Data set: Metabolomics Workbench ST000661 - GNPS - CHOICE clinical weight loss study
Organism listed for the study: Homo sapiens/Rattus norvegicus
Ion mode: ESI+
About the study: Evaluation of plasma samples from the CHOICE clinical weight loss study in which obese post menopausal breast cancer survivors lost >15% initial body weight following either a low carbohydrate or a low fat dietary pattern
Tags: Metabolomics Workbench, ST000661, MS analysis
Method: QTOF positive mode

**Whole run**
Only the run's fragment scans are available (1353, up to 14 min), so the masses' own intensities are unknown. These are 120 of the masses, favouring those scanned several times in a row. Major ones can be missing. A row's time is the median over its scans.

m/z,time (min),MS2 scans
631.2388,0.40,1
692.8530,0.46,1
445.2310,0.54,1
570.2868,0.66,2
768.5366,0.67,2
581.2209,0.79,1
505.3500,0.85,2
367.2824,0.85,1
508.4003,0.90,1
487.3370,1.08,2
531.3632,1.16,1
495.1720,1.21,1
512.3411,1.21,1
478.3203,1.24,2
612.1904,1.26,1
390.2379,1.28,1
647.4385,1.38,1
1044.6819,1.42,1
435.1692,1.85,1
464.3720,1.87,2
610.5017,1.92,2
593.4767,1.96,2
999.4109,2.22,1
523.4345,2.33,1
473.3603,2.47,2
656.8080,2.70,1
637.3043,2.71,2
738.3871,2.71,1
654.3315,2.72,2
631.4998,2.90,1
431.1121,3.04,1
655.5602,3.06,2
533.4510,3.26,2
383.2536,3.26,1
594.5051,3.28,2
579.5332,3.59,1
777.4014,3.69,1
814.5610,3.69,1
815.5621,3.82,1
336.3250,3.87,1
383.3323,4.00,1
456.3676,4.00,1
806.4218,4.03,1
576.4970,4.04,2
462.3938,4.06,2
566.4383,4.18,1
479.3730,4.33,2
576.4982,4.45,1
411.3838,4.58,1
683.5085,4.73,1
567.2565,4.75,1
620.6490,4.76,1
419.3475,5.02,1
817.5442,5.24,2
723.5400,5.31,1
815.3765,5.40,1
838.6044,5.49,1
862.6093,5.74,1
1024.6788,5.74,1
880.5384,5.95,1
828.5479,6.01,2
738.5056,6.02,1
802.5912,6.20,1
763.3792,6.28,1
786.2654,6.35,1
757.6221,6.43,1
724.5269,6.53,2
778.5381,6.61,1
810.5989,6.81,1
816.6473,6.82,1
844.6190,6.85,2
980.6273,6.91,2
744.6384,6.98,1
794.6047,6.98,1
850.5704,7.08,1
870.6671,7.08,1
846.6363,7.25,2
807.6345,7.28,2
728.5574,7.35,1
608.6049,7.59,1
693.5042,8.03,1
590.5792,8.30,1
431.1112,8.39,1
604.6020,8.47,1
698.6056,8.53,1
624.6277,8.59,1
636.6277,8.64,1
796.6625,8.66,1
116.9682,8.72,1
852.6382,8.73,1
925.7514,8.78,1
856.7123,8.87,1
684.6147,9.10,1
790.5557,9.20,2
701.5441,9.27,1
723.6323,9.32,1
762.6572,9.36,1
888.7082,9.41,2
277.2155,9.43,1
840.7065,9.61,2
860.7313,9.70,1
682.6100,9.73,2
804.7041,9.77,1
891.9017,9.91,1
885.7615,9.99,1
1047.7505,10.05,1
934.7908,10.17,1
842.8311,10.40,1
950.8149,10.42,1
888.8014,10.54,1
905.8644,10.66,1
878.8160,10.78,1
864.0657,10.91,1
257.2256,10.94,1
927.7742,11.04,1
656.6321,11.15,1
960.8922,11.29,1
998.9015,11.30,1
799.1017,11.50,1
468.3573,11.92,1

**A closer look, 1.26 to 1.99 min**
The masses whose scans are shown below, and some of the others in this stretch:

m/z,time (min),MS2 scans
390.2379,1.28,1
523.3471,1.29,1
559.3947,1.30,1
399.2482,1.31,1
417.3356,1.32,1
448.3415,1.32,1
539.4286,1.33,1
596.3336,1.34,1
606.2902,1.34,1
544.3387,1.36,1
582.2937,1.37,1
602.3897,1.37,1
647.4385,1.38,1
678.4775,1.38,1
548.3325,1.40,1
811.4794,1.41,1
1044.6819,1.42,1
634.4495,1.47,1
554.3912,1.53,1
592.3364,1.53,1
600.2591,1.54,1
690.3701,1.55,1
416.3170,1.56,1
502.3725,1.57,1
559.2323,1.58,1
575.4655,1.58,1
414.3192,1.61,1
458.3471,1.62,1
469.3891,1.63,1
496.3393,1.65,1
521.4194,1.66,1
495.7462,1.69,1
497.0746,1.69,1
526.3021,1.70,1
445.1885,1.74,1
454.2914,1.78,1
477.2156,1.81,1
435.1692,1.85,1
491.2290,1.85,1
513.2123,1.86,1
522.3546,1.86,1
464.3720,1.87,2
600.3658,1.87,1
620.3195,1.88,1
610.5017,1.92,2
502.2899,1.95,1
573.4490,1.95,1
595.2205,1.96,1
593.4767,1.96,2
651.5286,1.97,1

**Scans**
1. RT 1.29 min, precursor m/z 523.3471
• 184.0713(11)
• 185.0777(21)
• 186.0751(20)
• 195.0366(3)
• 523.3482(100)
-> Tentative composition C25H52N2O7P+. A better scan would help confirm this.

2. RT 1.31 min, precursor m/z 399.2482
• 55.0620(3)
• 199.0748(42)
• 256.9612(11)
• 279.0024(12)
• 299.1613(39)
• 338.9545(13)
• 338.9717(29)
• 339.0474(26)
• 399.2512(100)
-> [M+H]+ of C18H39O7P: Tri(butoxyethyl)phosphate, CCCCOCCOP(=O)(OCCOCCCC)OCCOCCCC.

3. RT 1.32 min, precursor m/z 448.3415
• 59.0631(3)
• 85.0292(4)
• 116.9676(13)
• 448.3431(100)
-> Tentative composition C27H46NO4+.

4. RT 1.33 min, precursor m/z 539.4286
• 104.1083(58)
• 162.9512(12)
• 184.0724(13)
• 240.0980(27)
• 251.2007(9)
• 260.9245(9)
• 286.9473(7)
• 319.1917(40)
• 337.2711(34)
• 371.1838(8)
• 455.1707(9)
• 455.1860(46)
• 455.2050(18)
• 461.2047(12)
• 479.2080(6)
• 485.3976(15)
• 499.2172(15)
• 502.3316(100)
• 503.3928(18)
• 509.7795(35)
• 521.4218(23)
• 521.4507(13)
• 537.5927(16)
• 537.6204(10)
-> Tentative composition C32H59O6+. A better scan would help confirm this.

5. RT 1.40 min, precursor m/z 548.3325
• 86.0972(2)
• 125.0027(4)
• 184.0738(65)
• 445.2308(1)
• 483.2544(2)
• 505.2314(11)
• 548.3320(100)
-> Likely formula C27H50NO8P ([M+H]+, ion C27H51NO8P+).

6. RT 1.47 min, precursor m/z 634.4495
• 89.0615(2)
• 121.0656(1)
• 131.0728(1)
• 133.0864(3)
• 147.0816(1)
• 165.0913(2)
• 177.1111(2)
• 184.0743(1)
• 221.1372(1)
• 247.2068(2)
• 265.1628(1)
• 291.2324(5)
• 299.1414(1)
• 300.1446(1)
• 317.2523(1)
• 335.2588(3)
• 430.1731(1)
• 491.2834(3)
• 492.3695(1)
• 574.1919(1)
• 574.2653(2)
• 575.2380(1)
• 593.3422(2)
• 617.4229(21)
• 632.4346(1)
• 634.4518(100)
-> Tentative composition C33H64NO10+. A better scan would help confirm this.

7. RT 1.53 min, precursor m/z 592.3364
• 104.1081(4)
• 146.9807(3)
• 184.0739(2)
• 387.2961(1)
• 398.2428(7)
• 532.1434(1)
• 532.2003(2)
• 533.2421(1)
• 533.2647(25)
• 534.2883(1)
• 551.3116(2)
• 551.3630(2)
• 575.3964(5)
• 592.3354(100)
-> Fragments: 533.2647 C27H43NaO7P+, 398.2428 C19H38NNaO4P+, 104.1081 C5H14NO+. Tentatively the lipid LPC 22:5 (C30H52NO7P, [M+Na]+).

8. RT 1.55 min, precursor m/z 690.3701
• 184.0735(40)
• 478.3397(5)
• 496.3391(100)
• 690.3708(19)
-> Tentative formulas, best first: C33H56NO14+, score 0.09.

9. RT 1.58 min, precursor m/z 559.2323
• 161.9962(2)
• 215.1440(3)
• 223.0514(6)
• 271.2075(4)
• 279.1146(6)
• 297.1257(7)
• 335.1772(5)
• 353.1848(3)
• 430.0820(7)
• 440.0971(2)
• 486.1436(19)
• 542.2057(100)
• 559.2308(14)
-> Losses from the precursor: NH3 to 542.2057.

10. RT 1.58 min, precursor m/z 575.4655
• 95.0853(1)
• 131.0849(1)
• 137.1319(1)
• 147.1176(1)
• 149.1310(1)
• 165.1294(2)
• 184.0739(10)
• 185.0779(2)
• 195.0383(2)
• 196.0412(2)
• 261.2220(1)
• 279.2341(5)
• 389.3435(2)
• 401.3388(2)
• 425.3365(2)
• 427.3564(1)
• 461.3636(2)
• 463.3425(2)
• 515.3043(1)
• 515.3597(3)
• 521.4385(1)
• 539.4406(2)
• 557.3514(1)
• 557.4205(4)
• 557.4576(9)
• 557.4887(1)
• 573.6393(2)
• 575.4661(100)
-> Losses from the precursor: H2O to 557.4576. By mass alone: 147.1176 C11H15+, 137.1319 C10H17+, 131.0849 C10H11+, 95.0853 C7H11+.

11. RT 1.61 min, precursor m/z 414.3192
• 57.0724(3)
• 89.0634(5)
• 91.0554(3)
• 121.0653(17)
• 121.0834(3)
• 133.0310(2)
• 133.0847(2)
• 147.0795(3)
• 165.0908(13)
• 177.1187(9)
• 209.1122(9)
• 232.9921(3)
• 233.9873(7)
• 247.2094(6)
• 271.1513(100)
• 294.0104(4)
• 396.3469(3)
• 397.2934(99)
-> Losses from the precursor: NH3 to 397.2934. By mass alone: 121.0653 C8H9O+.

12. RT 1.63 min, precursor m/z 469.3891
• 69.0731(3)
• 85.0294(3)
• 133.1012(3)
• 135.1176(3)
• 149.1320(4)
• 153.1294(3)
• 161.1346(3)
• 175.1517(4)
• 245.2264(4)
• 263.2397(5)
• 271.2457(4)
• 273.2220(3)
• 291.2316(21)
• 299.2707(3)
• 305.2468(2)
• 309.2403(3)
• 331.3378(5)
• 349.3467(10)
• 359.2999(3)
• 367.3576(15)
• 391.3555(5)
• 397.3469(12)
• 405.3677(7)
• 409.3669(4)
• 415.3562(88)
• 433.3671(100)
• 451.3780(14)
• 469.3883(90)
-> Fragments: 451.3780 C28H51O4+, 433.3671 C28H49O3+, 415.3562 C28H47O2+, 397.3469 C28H45O+, 367.3576 C24H47O2+, 349.3467 C24H45O+. Likely formula C28H52O5 ([M+H]+, ion C28H53O5+).

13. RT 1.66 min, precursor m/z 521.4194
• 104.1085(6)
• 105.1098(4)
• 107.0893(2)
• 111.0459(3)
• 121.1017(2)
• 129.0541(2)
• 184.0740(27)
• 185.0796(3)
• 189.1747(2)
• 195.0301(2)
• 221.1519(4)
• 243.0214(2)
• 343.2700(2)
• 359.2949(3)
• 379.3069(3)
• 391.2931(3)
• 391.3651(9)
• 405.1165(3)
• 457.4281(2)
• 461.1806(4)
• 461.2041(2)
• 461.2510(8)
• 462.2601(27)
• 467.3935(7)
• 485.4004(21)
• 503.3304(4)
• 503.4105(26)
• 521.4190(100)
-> Losses from the precursor: H2O to 503.4105, 2 H2O to 485.4004. By mass alone: 121.1017 C9H13+.

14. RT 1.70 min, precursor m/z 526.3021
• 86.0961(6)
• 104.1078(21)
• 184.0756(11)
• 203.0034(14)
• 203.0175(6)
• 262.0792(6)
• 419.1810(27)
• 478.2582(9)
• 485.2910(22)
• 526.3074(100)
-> By mass alone: 104.1078 C5H14NO+, 86.0961 C5H12N+. Possible markers: 104.1078 (choline).

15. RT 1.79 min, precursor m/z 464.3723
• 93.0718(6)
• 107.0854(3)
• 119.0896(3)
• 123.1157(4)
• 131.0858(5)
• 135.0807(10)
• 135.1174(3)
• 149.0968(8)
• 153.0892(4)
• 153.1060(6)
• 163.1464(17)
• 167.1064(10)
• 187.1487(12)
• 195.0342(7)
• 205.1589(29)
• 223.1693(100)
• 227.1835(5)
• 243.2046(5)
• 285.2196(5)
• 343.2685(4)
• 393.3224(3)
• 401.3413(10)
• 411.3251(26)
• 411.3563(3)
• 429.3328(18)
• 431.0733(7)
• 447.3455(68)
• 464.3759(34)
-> Assigned product ions: 447.3455 C28H47O4+, 223.1693 C14H23O2+, 205.1589 C14H21O+. Tentative composition C28H50NO4+.

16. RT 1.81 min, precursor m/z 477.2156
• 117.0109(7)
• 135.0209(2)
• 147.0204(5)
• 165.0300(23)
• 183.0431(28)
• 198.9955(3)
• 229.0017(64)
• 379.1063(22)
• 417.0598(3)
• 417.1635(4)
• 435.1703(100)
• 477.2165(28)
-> Fragment formulas: 435.1703 C19H33O7P2+, 379.1063 C15H25O7P2+, 229.0017 C5H11O6P2+, 147.0204 C5H8O3P+. Tentative composition C22H39O7P2+. Class: Benzene and substituted derivatives.

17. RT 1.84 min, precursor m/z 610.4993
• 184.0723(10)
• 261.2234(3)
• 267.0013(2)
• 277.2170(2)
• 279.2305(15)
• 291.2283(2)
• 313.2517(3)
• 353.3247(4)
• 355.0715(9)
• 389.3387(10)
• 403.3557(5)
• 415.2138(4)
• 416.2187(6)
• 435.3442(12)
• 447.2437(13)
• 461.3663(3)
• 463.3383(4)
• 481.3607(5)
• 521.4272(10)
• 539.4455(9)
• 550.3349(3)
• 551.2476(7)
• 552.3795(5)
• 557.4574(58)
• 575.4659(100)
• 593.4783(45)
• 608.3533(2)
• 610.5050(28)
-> Tentative composition C36H68NO6+. A better scan would help confirm this.

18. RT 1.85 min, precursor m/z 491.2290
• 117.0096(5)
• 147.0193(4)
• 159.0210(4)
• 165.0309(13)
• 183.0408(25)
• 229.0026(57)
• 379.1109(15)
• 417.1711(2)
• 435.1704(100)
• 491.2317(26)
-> Fragments: 435.1704 C19H33O7P2+, 229.0026 C5H11O6P2+. Tentative composition C23H41O7P2+.

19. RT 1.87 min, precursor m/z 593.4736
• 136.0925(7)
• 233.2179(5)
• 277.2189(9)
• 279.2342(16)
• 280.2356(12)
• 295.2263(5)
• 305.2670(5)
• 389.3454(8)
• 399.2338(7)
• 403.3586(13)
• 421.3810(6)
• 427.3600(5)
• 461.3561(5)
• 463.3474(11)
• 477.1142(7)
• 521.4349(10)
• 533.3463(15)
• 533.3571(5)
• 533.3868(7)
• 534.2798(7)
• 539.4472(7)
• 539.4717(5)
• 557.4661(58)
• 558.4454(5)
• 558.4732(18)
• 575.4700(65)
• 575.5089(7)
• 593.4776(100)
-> Tentative composition C36H65O6+. A better scan would help confirm this.

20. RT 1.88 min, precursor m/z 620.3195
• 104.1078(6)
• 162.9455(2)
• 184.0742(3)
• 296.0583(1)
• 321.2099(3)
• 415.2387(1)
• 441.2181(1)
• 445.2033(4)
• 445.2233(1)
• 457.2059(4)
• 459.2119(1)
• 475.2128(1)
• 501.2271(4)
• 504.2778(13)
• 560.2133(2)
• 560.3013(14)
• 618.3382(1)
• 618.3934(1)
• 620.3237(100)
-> Losses from the precursor: C2H4O2 to 560.3013. By mass alone: 104.1078 C5H14NO+. Possible markers: 104.1078 (choline).

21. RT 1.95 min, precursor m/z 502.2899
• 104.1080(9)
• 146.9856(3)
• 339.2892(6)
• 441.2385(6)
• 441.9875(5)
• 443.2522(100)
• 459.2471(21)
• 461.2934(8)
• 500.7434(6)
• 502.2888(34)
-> Fragment formulas: 459.2471 C21H41NaO7P+, 443.2522 C21H41NaO6P+. Probably LPE 18:1, C23H46NO7P, as [M+Na]+.

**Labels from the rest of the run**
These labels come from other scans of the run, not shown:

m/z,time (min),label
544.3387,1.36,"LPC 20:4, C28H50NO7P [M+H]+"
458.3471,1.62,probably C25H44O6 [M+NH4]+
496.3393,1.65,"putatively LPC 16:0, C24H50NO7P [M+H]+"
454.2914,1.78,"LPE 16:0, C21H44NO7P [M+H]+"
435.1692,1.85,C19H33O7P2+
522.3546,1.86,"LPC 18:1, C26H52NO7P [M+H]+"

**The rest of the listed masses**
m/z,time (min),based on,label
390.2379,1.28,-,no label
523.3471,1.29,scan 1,tentatively C25H52N2O7P+
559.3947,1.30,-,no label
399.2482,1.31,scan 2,"likely Tri(butoxyethyl)phosphate, C18H39O7P [M+H]+, usually a lab contaminant"
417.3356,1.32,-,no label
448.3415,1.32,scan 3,tentatively C27H46NO4+
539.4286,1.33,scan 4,tentatively C32H59O6+
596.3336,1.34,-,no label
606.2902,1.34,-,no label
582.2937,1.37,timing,probably [M+K]+ of the molecule that gives 544.3387 (LPC 20:4)
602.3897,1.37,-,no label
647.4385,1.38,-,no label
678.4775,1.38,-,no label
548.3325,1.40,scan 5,probably C27H50NO8P [M+H]+
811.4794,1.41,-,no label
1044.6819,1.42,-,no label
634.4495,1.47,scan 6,tentatively C33H64NO10+
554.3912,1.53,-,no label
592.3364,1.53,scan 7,"tentatively LPC 22:5, C30H52NO7P [M+Na]+"
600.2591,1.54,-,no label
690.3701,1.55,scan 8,no label
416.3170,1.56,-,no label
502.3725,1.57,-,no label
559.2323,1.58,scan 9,no label
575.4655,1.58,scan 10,no label
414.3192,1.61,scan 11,no label
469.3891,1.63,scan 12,probably C28H52O5 [M+H]+
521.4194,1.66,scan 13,no label
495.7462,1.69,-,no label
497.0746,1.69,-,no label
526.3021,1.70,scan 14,no label
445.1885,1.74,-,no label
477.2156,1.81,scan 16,tentatively C22H39O7P2+
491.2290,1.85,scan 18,tentatively C23H41O7P2+
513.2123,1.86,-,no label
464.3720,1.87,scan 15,tentatively C28H50NO4+
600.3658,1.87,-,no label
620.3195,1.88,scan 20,no label
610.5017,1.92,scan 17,tentatively C36H68NO6+
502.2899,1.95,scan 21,"likely LPE 18:1, C23H46NO7P [M+Na]+"
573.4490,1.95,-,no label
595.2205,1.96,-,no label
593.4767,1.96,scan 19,tentatively C36H65O6+
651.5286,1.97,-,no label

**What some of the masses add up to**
- At 1.36 min, 2 masses probably come from one molecule, LPC 20:4 (C28H50NO7P): 544.3387 [M+H]+ and 582.2937 [M+K]+.